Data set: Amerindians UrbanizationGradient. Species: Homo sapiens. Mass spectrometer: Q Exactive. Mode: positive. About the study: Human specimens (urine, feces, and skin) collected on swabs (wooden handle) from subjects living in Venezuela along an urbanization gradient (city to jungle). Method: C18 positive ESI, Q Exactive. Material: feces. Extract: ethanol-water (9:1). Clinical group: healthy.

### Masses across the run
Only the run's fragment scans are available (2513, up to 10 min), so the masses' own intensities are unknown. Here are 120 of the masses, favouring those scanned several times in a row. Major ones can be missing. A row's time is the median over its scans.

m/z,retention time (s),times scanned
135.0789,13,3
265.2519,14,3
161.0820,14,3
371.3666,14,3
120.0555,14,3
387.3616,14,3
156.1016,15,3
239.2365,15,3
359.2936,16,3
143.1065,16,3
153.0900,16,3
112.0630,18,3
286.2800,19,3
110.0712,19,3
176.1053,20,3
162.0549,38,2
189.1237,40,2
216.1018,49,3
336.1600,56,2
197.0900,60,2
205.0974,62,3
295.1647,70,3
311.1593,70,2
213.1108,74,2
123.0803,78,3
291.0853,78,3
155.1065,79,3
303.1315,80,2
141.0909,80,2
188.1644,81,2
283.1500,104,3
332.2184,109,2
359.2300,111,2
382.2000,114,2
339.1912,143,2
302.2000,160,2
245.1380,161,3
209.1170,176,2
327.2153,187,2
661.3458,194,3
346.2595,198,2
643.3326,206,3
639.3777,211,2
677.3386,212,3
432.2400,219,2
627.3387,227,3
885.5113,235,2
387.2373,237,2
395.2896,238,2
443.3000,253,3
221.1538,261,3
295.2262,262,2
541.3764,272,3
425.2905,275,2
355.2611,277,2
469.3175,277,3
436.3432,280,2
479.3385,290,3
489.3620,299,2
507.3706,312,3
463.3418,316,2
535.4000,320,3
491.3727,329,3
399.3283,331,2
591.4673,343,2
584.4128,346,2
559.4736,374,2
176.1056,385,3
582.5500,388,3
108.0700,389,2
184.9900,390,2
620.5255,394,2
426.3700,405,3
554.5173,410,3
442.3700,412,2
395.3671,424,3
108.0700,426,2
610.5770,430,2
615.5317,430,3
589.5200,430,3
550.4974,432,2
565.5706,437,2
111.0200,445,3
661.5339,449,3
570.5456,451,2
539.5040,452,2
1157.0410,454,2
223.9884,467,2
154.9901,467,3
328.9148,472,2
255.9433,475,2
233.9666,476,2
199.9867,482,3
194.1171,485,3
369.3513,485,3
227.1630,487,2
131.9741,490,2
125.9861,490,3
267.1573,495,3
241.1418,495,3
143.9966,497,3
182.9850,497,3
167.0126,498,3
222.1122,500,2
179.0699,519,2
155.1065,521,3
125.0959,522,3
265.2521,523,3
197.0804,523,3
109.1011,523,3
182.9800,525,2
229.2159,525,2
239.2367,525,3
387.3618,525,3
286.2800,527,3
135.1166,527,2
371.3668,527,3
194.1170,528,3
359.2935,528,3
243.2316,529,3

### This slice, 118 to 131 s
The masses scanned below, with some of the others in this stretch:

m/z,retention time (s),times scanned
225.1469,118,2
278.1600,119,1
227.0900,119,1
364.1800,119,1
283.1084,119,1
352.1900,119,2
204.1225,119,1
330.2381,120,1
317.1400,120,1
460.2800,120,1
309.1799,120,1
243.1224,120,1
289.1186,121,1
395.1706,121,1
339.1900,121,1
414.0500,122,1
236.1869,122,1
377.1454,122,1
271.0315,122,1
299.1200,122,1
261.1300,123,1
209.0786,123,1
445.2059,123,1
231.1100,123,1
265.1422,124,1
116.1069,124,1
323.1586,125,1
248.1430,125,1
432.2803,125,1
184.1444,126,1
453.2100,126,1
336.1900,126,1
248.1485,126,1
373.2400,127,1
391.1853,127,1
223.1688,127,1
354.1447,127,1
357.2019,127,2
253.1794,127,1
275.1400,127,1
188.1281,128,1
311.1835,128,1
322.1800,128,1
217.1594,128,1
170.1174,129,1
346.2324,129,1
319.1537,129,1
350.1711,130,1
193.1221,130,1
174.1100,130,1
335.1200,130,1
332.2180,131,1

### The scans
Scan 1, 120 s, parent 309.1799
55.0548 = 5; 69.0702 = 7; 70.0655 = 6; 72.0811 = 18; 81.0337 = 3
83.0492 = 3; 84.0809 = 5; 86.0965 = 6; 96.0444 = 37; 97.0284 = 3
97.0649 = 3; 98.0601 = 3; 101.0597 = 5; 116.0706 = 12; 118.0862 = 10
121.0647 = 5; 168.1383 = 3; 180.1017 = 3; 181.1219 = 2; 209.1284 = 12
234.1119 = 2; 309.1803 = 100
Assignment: Tentative composition C16H25N2O4+.
Fragment ions: 55.0548: C4H7+ | 69.0702: C5H9+ | 70.0655: C4H8N+ | 72.0811: C4H10N+ | 81.0337: C5H5O+ | 83.0492: C5H7O+ | 84.0809: C5H10N+ | 86.0965: C5H12N+ | 96.0444: C5H6NO+ | 97.0284: C5H5O2+ | 97.0649: C6H9O+ | 98.0601: C5H8NO+ | 101.0597: C5H9O2+ | 116.0706: C5H10NO2+ (C11H15NO2 lost) | 118.0862: C5H12NO2+ (C11H13NO2 lost) | 121.0647: C8H9O+ (C8H16N2O3 lost) | 168.1383: C10H18NO+ (C6H7NO3 lost) | 180.1017: C10H14NO2+ (C6H11NO2 lost) | 181.1219: C11H17O2+ (C5H8N2O2 lost) | 209.1284: C11H17N2O2+ (C5H8O2 lost) | 234.1119: C13H16NO3+ (C3H9NO lost) | 309.1803: C16H25N2O4+ (precursor)

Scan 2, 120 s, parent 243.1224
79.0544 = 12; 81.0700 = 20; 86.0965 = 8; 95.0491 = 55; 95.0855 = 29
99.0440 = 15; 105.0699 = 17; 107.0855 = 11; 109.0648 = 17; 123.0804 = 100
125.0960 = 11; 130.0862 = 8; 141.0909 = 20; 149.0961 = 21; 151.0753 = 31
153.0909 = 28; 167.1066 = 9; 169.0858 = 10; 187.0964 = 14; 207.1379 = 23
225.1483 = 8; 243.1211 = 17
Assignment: Likely formula C12H18O5 ([M+H]+, ion C12H19O5+).
Fragment ions: 79.0544: C6H7+ (C6H12O5 lost) | 81.0700: C6H9+ (C6H10O5 lost) | 95.0491: C6H7O+ (C6H12O4 lost) | 95.0855: C7H11+ (C5H8O5 lost) | 99.0440: C5H7O2+ (C7H12O3 lost) | 105.0699: C8H9+ (C4H10O5 lost) | 107.0855: C8H11+ (C4H8O5 lost) | 109.0648: C7H9O+ (C5H10O4 lost) | 123.0804: C8H11O+ (C4H8O4 lost) | 125.0960: C8H13O+ (C4H6O4 lost) | 141.0909: C8H13O2+ (C4H6O3 lost) | 149.0961: C10H13O+ (C2H6O4 lost) | 151.0753: C9H11O2+ (C3H8O3 lost) | 153.0909: C9H13O2+ (C3H6O3 lost) | 167.1066: C10H15O2+ (C2H4O3 lost) | 169.0858: C9H13O3+ (C3H6O2 lost) | 187.0964: C9H15O4+ (C3H4O lost) | 243.1211: C12H19O5+ (precursor)

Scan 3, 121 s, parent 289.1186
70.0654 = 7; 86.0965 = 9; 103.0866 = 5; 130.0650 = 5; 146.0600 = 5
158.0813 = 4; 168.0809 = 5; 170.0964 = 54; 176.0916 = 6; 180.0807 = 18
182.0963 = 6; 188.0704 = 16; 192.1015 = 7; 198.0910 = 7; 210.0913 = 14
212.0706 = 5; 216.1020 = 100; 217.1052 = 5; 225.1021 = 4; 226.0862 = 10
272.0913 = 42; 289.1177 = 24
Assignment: Tentatively O=C(O)CCC1NC(C(=O)O)Cc2c1[nH]c1ccccc21 (C15H16N2O4, [M+H]+). Class: Harmala alkaloids.
Chance of each structure for C15H16N2O4 [M+H]+: O=C(O)CCC1NC(C(=O)O)Cc2c1[nH]c1ccccc21: 0.57 | O=C(O)CCC1(C(=O)O)NCCc2c1[nH]c1ccccc21: 0.04 | other: 0.39
Fragment ions: 70.0654: C4H8N+ | 86.0965: C5H12N+ | 103.0866: C4H11N2O+ (C11H6O3 lost) | 130.0650: C9H8N+ (C6H9NO4 lost) | 146.0600: C9H8NO+ (C6H9NO3 lost) | 158.0813: C7H12NO3+ (C8H5NO lost) | 168.0809: C12H10N+ (C3H7NO4 lost) | 170.0964: C12H12N+ (C3H5NO4 lost) | 180.0807: C13H10N+ (C2H7NO4 lost) | 182.0963: C13H12N+ (C2H5NO4 lost) | 188.0704: C11H10NO2+ (C4H7NO2 lost) | 192.1015: C11H14NO2+ (C4H3NO2 lost) | 198.0910: C13H12NO+ (C2H5NO3 lost) | 210.0913: C14H12NO+ (CH5NO3 lost) | 212.0706: C13H10NO2+ (C2H7NO2 lost) | 216.1020: C13H14NO2+ (C2H3NO2 lost) | 226.0862: C14H12NO2+ (CH5NO2 lost) | 272.0913: C15H14NO4+ (NH3 lost) | 289.1177: C15H17N2O4+ (precursor)

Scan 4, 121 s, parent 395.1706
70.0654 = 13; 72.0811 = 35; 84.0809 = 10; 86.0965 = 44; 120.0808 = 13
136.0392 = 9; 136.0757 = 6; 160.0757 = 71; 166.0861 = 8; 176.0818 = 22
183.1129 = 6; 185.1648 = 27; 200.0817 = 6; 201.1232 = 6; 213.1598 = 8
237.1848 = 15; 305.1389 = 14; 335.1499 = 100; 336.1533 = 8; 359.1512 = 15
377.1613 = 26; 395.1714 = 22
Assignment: Likely formula C21H22N4O4 ([M+H]+, ion C21H23N4O4+).
Fragment ions: 70.0654: C4H8N+ | 72.0811: C4H10N+ | 84.0809: C5H10N+ | 86.0965: C5H12N+ | 120.0808: C8H10N+ | 136.0392: C7H6NO2+ | 136.0757: C8H10NO+ | 160.0757: C10H10NO+ | 166.0861: C9H12NO2+ | 176.0818: C9H10N3O+ | 183.1129: C9H15N2O2+ | 200.0817: C11H10N3O+ (C10H13NO3 lost) | 201.1232: C9H17N2O3+ (C12H6N2O lost) | 305.1389: C18H17N4O+ (C3H6O3 lost) | 335.1499: C19H19N4O2+ (C2H4O2 lost) | 359.1512: C21H19N4O2+ (2 H2O lost) | 377.1613: C21H21N4O3+ (H2O lost) | 395.1714: C21H23N4O4+ (precursor)

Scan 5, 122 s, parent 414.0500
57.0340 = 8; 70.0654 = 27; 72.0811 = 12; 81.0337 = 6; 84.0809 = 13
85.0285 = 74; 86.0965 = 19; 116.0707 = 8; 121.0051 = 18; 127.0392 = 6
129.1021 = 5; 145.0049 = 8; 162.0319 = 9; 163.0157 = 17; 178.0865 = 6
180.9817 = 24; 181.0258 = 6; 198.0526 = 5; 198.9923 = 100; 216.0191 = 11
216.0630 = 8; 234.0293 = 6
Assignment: Composition C12H23Cl3NO8+; not identified further. Class: Organooxygen compounds.
Fragment ions: 57.0340: C3H5O+ | 81.0337: C5H5O+ | 85.0285: C4H5O2+ | 121.0051: C4H6ClO2+ | 127.0392: C6H7O3+ | 145.0049: C6H6ClO2+ | 162.0319: C6H9ClNO2+ | 163.0157: C6H8ClO3+ | 178.0865: C10H12NO2+ | 180.9817: C6H7Cl2O2+ | 181.0258: C6H10ClO4+ | 198.0526: C6H13ClNO4+ | 198.9923: C6H9Cl2O3+ | 216.0191: C6H12Cl2NO3+ (C6H11ClO5 lost) | 216.0630: C6H15ClNO5+ (C6H8Cl2O3 lost) | 234.0293: C6H14Cl2NO4+ (C6H9ClO4 lost)

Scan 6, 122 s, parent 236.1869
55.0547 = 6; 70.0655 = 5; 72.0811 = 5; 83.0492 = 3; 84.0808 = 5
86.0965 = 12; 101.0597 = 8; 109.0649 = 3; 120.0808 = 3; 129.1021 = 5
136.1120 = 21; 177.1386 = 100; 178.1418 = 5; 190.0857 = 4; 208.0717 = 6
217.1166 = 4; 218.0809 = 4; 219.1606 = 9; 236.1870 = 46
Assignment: Composition C12H22N5+; not identified further.
Fragment ions: 55.0547: C4H7+ (C8H15N5 lost) | 70.0655: C4H8N+ (C8H14N4 lost) | 72.0811: C4H10N+ (C8H12N4 lost) | 84.0808: C5H10N+ (C7H12N4 lost) | 86.0965: C5H12N+ (C7H10N4 lost) | 136.1120: C9H14N+ (C3H8N4 lost) | 177.1386: C11H17N2+ (CH5N3 lost) | 219.1606: C12H19N4+ (NH3 lost) | 236.1870: C12H22N5+ (precursor)

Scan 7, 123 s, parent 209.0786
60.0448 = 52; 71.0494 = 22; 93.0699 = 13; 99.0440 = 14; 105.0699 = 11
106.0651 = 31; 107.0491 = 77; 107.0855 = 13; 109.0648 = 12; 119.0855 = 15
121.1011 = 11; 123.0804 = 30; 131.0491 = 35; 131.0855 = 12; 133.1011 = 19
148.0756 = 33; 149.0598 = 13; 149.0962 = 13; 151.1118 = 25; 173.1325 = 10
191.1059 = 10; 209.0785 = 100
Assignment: Likely formula C9H14O4 ([M+Na]+, ion C9H14NaO4+). This ion alone may not settle the call.
Fragment ions: 71.0494: C4H7O+ (C5H7NaO3 lost) | 93.0699: C7H9+ (C2H5NaO4 lost) | 99.0440: C5H7O2+ (C4H7NaO2 lost) | 105.0699: C8H9+ | 107.0491: C7H7O+ | 107.0855: C8H11+ (CH3NaO4 lost) | 109.0648: C7H9O+ (C2H5NaO3 lost) | 123.0804: C8H11O+ (CH3NaO3 lost) | 131.0491: C9H7O+ | 149.0598: C9H9O2+ | 209.0785: C9H14NaO4+ (precursor)

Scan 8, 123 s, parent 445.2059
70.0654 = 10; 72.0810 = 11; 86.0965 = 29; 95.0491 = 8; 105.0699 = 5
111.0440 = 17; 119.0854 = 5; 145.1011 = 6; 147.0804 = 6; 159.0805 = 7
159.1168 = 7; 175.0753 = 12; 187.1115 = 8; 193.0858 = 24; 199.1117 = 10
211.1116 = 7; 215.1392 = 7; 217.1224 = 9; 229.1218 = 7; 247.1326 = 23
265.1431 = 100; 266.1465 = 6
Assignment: Precursor loses C6H12O6 to 265.1431. Low-mass fragments fit 159.1168 C12H15+, 145.1011 C11H13+, 119.0854 C9H11+, 105.0699 C8H9+, 86.0965 C5H12N+, 72.0810 C4H10N+, 70.0654 C4H8N+.

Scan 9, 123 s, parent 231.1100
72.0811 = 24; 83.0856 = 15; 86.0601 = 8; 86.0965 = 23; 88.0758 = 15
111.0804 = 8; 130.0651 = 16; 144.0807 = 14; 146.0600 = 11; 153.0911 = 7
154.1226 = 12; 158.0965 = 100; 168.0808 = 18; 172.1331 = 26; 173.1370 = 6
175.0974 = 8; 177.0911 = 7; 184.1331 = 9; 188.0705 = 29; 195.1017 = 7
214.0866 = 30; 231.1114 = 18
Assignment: Low-mass fragments fit 88.0758 C4H10NO+, 86.0965 C5H12N+, 86.0601 C4H8NO+, 83.0856 C6H11+, 72.0811 C4H10N+.

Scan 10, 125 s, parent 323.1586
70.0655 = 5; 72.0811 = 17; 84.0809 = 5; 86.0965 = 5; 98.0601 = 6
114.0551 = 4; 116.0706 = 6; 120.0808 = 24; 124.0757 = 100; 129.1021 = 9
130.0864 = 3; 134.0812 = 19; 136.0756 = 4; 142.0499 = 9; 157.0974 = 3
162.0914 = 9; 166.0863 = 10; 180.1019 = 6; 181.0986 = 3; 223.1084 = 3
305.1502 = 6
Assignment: Composition C16H23N2O5+; not identified further. A better scan would help confirm this.
Fragment ions: 70.0655: C4H8N+ | 72.0811: C4H10N+ | 84.0809: C5H10N+ | 86.0965: C5H12N+ | 98.0601: C5H8NO+ | 114.0551: C5H8NO2+ | 116.0706: C5H10NO2+ | 120.0808: C8H10N+ | 124.0757: C7H10NO+ (C9H13NO4 lost) | 129.1021: C6H13N2O+ (C10H10O4 lost) | 134.0812: C5H12NO3+ (C11H11NO2 lost) | 142.0499: C6H8NO3+ (C10H15NO2 lost) | 162.0914: C10H12NO+ (C6H11NO4 lost) | 166.0863: C9H12NO2+ (C7H11NO3 lost) | 180.1019: C10H14NO2+ (C6H9NO3 lost) | 305.1502: C16H21N2O4+ (H2O lost)

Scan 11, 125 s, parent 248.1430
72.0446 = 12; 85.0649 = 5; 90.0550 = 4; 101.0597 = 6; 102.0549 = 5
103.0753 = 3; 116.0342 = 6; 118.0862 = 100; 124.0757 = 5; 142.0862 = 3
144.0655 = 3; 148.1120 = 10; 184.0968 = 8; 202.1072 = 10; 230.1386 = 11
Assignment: Low-mass fragments fit 118.0862 C5H12NO2+, 102.0549 C4H8NO2+, 72.0446 C3H6NO+.

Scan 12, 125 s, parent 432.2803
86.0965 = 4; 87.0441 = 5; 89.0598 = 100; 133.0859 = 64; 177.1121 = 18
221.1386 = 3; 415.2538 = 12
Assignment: Likely Nonaethylene glycol, OCCOCCOCCOCCOCCOCCOCCOCCOCCO (C18H38O10, [M+NH4]+). Class: Organooxygen compounds.
Chance of each structure for C18H38O10 [M+NH4]+: Nonaethylene glycol, OCCOCCOCCOCCOCCOCCOCCOCCOCCO: 0.88 | other: 0.12
Fragment ions: 87.0441: C4H7O2+ | 89.0598: C4H9O2+ (piece *CCOCCO) | 177.1121: C8H17O4+ (piece *CCOCCOCCOCCO) | 415.2538: C18H39O10+ (NH3 lost)

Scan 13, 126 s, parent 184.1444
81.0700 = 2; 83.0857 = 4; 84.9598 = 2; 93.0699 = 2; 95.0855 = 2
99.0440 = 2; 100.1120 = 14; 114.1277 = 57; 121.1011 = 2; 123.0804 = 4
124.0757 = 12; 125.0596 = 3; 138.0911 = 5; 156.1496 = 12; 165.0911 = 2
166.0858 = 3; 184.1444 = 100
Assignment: Likely formula C9H17N3O ([M+H]+, ion C9H18N3O+).
Chance of each structure for C9H17N3O [M+H]+: CCCCCC1C(=O)N=C(N)N1C (in silico): 0.10 | 2-methylimino-5-pentylimidazolidin-4-one, CCCCCC1NC(=NC)NC1=O: 0.04 | 2-amino-4-hexyl-1,4-dihydroimidazol-5-one, CCCCCCC1N=C(N)NC1=O: 0.04 | other: 0.82
Fragment ions: 83.0857: C6H11+ (C3H7N3O lost) | 100.1120: C6H14N+ (C3H4N2O lost) | 114.1277: C7H16N+ (C2H2N2O lost) | 123.0804: C8H11O+ (CH7N3 lost) | 124.0757: C7H10NO+ (C2H8N2 lost) | 138.0911: C8H12NO+ (CH6N2 lost) | 156.1496: C8H18N3+ (CO lost) | 184.1444: C9H18N3O+ (precursor)

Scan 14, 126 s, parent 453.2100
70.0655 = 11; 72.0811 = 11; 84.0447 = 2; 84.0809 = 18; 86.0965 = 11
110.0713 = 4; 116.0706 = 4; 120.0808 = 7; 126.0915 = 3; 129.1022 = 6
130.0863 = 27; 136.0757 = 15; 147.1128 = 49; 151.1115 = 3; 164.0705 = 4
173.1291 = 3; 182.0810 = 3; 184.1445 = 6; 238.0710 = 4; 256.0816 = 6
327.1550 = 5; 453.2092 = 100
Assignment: Appears at about the same time as scan 12, and together they fit one molecule, C18H38O10, as [M+NH4]+ there and [M+K]+ here. Going by this scan only: Low-mass fragments fit 120.0808 C8H10N+, 116.0706 C5H10NO2+, 86.0965 C5H12N+, 84.0809 C5H10N+, 72.0811 C4H10N+, 70.0655 C4H8N+.

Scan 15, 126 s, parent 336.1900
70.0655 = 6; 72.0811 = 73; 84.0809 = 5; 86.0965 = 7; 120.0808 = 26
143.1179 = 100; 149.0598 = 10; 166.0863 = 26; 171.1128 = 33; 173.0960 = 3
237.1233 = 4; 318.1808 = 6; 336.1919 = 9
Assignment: Tentatively Ala-Val-Phe, CC(N)C(=O)NC(C(=O)NC(Cc1ccccc1)C(=O)O)C(C)C or a related isomer (C17H25N3O4, [M+H]+). Class: Polypeptides.
Chance of each structure for C17H25N3O4 [M+H]+: Ala-Val-Phe, CC(N)C(=O)NC(C(=O)NC(Cc1ccccc1)C(=O)O)C(C)C: 0.25 | Val-Ala-Phe, CC(NC(=O)C(N)C(C)C)C(=O)NC(Cc1ccccc1)C(=O)O: 0.07 | other: 0.68
Fragment ions: 70.0655: C4H8N+ | 72.0811: C4H10N+ | 84.0809: C5H10N+ | 86.0965: C5H12N+ | 120.0808: C8H10N+ | 143.1179: C7H15N2O+ (C10H11NO3 lost) | 149.0598: C9H9O2+ (C8H17N3O2 lost) | 166.0863: C9H12NO2+ (C8H14N2O2 lost) | 171.1128: C8H15N2O2+ (C9H11NO2 lost) | 237.1233: C12H17N2O3+ (C5H9NO lost) | 318.1808: C17H24N3O3+ (H2O lost) | 336.1919: C17H26N3O4+ (precursor)

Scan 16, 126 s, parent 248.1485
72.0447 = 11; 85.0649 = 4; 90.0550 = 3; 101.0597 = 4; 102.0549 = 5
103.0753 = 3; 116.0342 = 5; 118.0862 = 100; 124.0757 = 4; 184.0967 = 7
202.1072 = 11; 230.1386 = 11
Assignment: Likely CCOC(=O)CCNC(=O)C(O)C(C)(C)CO (C11H21NO5, [M+H]+). Class: Carboxylic acids and derivatives.
Chance of each structure for C11H21NO5 [M+H]+: CCOC(=O)CCNC(=O)C(O)C(C)(C)CO: 0.74 | other: 0.26
Fragment ions: 72.0447: C3H6NO+ (C8H16O4 lost) | 102.0549: C4H8NO2+ (C7H14O3 lost) | 116.0342: C4H6NO3+ (C7H16O2 lost) | 118.0862: C5H12NO2+ (piece *NCCC(=O)OCC) | 124.0757: C7H10NO+ | 184.0967: C9H14NO3+ | 202.1072: C9H16NO4+ (C2H6O lost) | 230.1386: C11H20NO4+ (H2O lost)

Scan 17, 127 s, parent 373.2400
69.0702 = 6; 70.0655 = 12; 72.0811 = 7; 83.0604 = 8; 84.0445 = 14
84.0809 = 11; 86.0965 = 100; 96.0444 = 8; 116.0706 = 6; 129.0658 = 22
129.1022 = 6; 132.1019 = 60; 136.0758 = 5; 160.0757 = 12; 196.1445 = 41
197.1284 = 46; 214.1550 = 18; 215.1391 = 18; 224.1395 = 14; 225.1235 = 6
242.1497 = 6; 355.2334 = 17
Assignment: Low-mass fragments fit 116.0706 C5H10NO2+, 86.0965 C5H12N+, 84.0809 C5H10N+, 84.0445 C4H6NO+, 83.0604 C4H7N2+, 72.0811 C4H10N+, 70.0655 C4H8N+, 69.0702 C5H9+.

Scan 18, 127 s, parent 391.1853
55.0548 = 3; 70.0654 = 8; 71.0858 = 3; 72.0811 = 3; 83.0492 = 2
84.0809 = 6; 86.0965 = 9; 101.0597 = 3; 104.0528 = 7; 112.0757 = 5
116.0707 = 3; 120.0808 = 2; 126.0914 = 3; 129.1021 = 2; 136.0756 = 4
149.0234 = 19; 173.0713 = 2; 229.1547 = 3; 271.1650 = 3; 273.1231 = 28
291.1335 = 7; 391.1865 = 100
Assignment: Ranked ion formulas (unconfirmed): C20H27N2O6+, score 0.70. Top candidate: [M+H]+ of C20H26N2O6. Under C20H27N2O6+: fragments: 291.1335 C15H19N2O4+, 273.1231 C15H17N2O3+, 271.1650 C13H23N2O4+, 229.1547 C11H21N2O3+, 173.0713 C10H9N2O+, 149.0234 C8H5O3+, 136.0756 C8H10NO+, 129.1021 C6H13N2O+, 126.0914 C7H12NO+, 120.0808 C8H10N+, 116.0707 C5H10NO2+, 112.0757 C6H10NO+, 101.0597 C5H9O2+, 86.0965 C5H12N+, 84.0809 C5H10N+, 83.0492 C5H7O+, 72.0811 C4H10N+, 71.0858 C5H11+, 70.0654 C4H8N+, 55.0548 C4H7+.

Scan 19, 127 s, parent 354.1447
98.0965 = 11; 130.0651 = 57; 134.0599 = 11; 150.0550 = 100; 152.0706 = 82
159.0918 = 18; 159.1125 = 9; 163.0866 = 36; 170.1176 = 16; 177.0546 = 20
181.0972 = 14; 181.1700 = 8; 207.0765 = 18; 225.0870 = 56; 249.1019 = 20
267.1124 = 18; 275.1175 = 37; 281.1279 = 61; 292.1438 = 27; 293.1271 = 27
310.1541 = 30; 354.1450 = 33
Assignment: Likely formula C19H19N3O4 ([M+H]+, ion C19H20N3O4+).
Chance of each structure for C19H19N3O4 [M+H]+: Cc1ncc(CO)c(C2NC(C(=O)O)Cc3c2[nH]c2ccccc32)c1O: 0.46 | Cc1ncc(CO)c(C=NC(Cc2c[nH]c3ccccc23)C(=O)O)c1O: 0.09 | O=C(O)C1=CC(=CC=NC(Cc2c[nH]c3ccccc23)C(=O)O)CCN1: 0.03 | other: 0.42
Fragment ions: 98.0965: C6H12N+ | 130.0651: C9H8N+ | 134.0599: C8H8NO+ | 150.0550: C8H8NO2+ | 152.0706: C8H10NO2+ | 159.0918: C10H11N2+ (C9H9NO4 lost) | 163.0866: C9H11N2O+ (C10H9NO3 lost) | 177.0546: C10H9O3+ (C9H11N3O lost) | 181.0972: C9H13N2O2+ (C10H7NO2 lost) | 207.0765: C10H11N2O3+ (C9H9NO lost) | 225.0870: C10H13N2O4+ (C9H7N lost) | 249.1019: C16H13N2O+ (C3H7NO3 lost) | 267.1124: C16H15N2O2+ (C3H5NO2 lost) | 275.1175: C18H15N2O+ (CH5NO3 lost) | 281.1279: C17H17N2O2+ (C2H3NO2 lost) | 292.1438: C18H18N3O+ (CH2O3 lost) | 293.1271: C18H17N2O2+ (CH3NO2 lost) | 310.1541: C18H20N3O2+ (CO2 lost) | 354.1450: C19H20N3O4+ (precursor)

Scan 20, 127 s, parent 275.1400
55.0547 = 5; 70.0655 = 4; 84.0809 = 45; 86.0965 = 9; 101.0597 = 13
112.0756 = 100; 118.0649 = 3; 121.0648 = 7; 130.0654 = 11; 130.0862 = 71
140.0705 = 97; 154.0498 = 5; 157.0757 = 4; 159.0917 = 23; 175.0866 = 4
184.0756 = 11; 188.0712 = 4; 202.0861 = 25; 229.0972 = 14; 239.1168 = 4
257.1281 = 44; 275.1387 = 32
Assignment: Likely formula C15H18N2O3 ([M+H]+, ion C15H19N2O3+).
Chance of each structure for C15H18N2O3 [M+H]+: O=C(O)CCCCNCC(=O)c1c[nH]c2ccccc12 (in silico): 0.10 | other: 0.90
Fragment ions: 55.0547: C4H7+ | 84.0809: C5H10N+ (C10H9NO3 lost) | 86.0965: C5H12N+ (C10H7NO3 lost) | 101.0597: C5H9O2+ (C10H10N2O lost) | 112.0756: C6H10NO+ (C9H9NO2 lost) | 121.0648: C8H9O+ (C7H10N2O2 lost) | 130.0654: C9H8N+ (C6H11NO3 lost) | 130.0862: C6H12NO2+ (C9H7NO lost) | 140.0705: C7H10NO2+ (C8H9NO lost) | 154.0498: C7H8NO3+ (C8H11N lost) | 159.0917: C10H11N2+ (C5H8O3 lost) | 175.0866: C10H11N2O+ (C5H8O2 lost) | 184.0756: C12H10NO+ (C3H9NO2 lost) | 202.0861: C12H12NO2+ (C3H7NO lost) | 229.0972: C13H13N2O2+ (C2H6O lost) | 239.1168: C15H15N2O+ (2 H2O lost) | 257.1281: C15H17N2O2+ (H2O lost) | 275.1387: C15H19N2O3+ (precursor)

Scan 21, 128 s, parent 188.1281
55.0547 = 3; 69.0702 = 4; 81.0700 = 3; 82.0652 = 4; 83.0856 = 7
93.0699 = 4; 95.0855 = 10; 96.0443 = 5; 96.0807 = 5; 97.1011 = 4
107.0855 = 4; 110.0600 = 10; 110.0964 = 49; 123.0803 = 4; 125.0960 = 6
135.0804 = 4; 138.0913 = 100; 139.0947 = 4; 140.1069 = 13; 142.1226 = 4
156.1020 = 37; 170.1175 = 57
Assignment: Likely formula C9H17NO3 ([M+H]+, ion C9H18NO3+).
Fragment ions: 69.0702: C5H9+ (C4H9NO3 lost) | 82.0652: C5H8N+ (C4H10O3 lost) | 83.0856: C6H11+ (C3H7NO3 lost) | 95.0855: C7H11+ (C2H7NO3 lost) | 96.0443: C5H6NO+ | 96.0807: C6H10N+ (C3H8O3 lost) | 97.1011: C7H13+ (C2H5NO3 lost) | 107.0855: C8H11+ | 110.0600: C6H8NO+ | 110.0964: C7H12N+ (C2H6O3 lost) | 123.0803: C8H11O+ | 125.0960: C8H13O+ (CH5NO2 lost) | 138.0913: C8H12NO+ | 140.1069: C8H14NO+ (CH4O2 lost) | 156.1020: C8H14NO2+ (CH4O lost) | 170.1175: C9H16NO2+ (H2O lost)

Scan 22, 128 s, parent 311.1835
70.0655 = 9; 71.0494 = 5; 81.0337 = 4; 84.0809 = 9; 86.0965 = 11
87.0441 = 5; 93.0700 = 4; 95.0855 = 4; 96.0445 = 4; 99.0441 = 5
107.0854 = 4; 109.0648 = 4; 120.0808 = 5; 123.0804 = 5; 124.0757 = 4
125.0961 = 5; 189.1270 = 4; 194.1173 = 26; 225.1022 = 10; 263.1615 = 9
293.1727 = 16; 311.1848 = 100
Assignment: Precursor loses H2O to 293.1727. Low-mass fragments fit 120.0808 C8H10N+, 107.0854 C8H11+, 95.0855 C7H11+, 93.0700 C7H9+, 87.0441 C4H7O2+, 86.0965 C5H12N+, 84.0809 C5H10N+, 70.0655 C4H8N+.

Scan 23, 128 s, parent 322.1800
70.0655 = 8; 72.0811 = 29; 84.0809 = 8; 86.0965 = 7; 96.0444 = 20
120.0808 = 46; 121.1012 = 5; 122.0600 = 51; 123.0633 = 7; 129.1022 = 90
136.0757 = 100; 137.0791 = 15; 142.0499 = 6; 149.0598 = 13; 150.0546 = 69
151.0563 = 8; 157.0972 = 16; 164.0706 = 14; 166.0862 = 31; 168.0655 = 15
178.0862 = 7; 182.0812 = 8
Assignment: Ranked ion formulas (unconfirmed): C13H28N3O4S+, score 0.08. Low-mass fragments fit 120.0808 C8H10N+, 86.0965 C5H12N+, 84.0809 C5H10N+, 72.0811 C4H10N+, 70.0655 C4H8N+.

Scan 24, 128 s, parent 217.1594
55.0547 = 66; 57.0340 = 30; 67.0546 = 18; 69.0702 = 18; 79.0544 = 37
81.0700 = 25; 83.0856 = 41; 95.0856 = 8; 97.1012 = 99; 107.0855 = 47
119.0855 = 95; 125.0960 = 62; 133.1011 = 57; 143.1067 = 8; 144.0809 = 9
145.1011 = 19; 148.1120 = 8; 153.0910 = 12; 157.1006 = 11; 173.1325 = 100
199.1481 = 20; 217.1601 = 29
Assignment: Composition C15H21O+; not identified further.
Fragment ions: 55.0547: C4H7+ (C11H14O lost) | 57.0340: C3H5O+ (C12H16 lost) | 67.0546: C5H7+ (C10H14O lost) | 69.0702: C5H9+ (C10H12O lost) | 79.0544: C6H7+ (C9H14O lost) | 81.0700: C6H9+ (C9H12O lost) | 83.0856: C6H11+ (C9H10O lost) | 95.0856: C7H11+ (C8H10O lost) | 97.1012: C7H13+ (C8H8O lost) | 107.0855: C8H11+ (C7H10O lost) | 119.0855: C9H11+ (C6H10O lost) | 125.0960: C8H13O+ (C7H8 lost) | 145.1011: C11H13+ (C4H8O lost) | 157.1006: C12H13+ (C3H8O lost) | 173.1325: C13H17+ (C2H4O lost) | 199.1481: C15H19+ (H2O lost) | 217.1601: C15H21O+ (precursor)

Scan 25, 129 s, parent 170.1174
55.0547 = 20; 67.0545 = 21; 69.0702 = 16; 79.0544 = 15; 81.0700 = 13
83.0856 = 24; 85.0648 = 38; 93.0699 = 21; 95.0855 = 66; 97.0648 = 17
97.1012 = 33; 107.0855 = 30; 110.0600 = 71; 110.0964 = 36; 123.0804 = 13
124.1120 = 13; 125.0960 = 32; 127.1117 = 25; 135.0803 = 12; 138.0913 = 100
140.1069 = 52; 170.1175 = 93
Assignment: Appears at about the same time as scan 21, and together they fit one molecule, C9H17NO3, as [M+H]+ there and [M+H-H2O]+ here. That would make the ion C9H16NO2+.
Fragment ions: 55.0547: C4H7+ (C5H9NO2 lost) | 67.0545: C5H7+ (C4H9NO2 lost) | 69.0702: C5H9+ (C4H7NO2 lost) | 79.0544: C6H7+ (C3H9NO2 lost) | 81.0700: C6H9+ (C3H7NO2 lost) | 83.0856: C6H11+ (C3H5NO2 lost) | 85.0648: C5H9O+ (C4H7NO lost) | 93.0699: C7H9+ (C2H7NO2 lost) | 95.0855: C7H11+ (C2H5NO2 lost) | 97.0648: C6H9O+ (C3H7NO lost) | 97.1012: C7H13+ (C2H3NO2 lost) | 107.0855: C8H11+ (CH5NO2 lost) | 110.0600: C6H8NO+ (C3H8O lost) | 110.0964: C7H12N+ (C2H4O2 lost) | 123.0804: C8H11O+ (CH5NO lost) | 124.1120: C8H14N+ (CH2O2 lost) | 125.0960: C8H13O+ (CH3NO lost) | 127.1117: C8H15O+ (HNCO lost) | 135.0803: C9H11O+ (H2O + NH3 lost) | 138.0913: C8H12NO+ (CH4O lost) | 140.1069: C8H14NO+ (CH2O lost) | 170.1175: C9H16NO2+ (precursor)

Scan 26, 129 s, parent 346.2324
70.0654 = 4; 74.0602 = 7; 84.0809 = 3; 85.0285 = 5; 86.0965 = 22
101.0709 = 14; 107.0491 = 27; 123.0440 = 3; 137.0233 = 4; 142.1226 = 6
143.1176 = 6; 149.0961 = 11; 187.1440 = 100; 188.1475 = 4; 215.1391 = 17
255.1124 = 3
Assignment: Likely formula C16H31N3O5 ([M+H]+, ion C16H32N3O5+). Class: Polypeptides.
Fragment ions: 74.0602: C3H8NO+ | 85.0285: C4H5O2+ | 86.0965: C5H12N+ | 101.0709: C4H9N2O+ | 107.0491: C7H7O+ | 142.1226: C8H16NO+ | 143.1176: C7H15N2O+ | 149.0961: C10H13O+ | 187.1440: C9H19N2O2+ (C7H13NO3 lost) | 215.1391: C10H19N2O3+ (C6H13NO2 lost)

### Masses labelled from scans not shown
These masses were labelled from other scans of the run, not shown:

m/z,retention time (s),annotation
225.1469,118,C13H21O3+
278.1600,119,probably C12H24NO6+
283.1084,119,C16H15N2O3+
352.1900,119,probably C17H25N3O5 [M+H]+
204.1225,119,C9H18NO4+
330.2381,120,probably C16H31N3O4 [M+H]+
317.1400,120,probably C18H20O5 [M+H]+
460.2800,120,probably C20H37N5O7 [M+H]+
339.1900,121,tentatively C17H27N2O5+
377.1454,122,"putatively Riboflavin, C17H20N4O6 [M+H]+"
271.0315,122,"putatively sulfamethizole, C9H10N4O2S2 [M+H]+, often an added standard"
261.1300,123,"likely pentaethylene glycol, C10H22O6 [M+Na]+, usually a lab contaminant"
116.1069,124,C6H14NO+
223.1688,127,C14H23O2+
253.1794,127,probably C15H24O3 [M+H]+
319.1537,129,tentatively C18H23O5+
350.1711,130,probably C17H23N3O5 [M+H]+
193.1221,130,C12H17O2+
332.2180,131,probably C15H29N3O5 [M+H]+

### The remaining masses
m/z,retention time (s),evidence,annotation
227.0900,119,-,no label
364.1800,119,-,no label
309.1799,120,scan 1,tentatively C16H25N2O4+
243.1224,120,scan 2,probably C12H18O5 [M+H]+
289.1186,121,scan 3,"tentatively O=C(O)CCC1NC(C(=O)O)Cc2c1[nH]c1ccccc21, C15H16N2O4 [M+H]+"
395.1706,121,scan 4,probably C21H22N4O4 [M+H]+
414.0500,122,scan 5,C12H23Cl3NO8+
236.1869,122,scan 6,C12H22N5+
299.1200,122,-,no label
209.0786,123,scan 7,probably C9H14O4 [M+Na]+
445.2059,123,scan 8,no label
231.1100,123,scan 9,no label
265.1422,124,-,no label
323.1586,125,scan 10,probably C16H23N2O5+
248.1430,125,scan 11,no label
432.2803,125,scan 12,"likely Nonaethylene glycol, C18H38O10 [M+NH4]+, usually a lab contaminant"
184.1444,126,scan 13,probably C9H17N3O [M+H]+
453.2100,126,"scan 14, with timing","probably [M+K]+ of the molecule that gives 432.2803 (likely Nonaethylene glycol), usually a lab contaminant"
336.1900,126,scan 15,"tentatively Ala-Val-Phe or an isomer, C17H25N3O4 [M+H]+"
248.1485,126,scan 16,"likely CCOC(=O)CCNC(=O)C(O)C(C)(C)CO, C11H21NO5 [M+H]+"
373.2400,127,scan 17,no label
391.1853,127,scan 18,no label
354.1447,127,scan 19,probably C19H19N3O4 [M+H]+
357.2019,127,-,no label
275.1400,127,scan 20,probably C15H18N2O3 [M+H]+
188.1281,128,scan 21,probably C9H17NO3 [M+H]+
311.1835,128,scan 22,no label
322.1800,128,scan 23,no label
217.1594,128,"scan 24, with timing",probably [M+H-2H2O]+ of the molecule that gives 253.1794 (C15H24O3)
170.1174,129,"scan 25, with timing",probably [M+H-H2O]+ of the molecule that gives 188.1281 (C9H17NO3)
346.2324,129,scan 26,probably C16H31N3O5 [M+H]+
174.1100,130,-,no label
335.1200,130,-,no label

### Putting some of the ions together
- At 125 s, 2 masses probably come from one molecule, likely Nonaethylene glycol (C18H38O10), usually a lab contaminant: 432.2803 [M+NH4]+ and 453.2100 [M+K]+.
- At 127 s, 2 masses probably come from one molecule, C15H24O3: 253.1794 [M+H]+ and 217.1594 [M+H-2H2O]+.
- At 128 s, 2 masses probably come from one molecule, C9H17NO3: 188.1281 [M+H]+ and 170.1174 [M+H-H2O]+.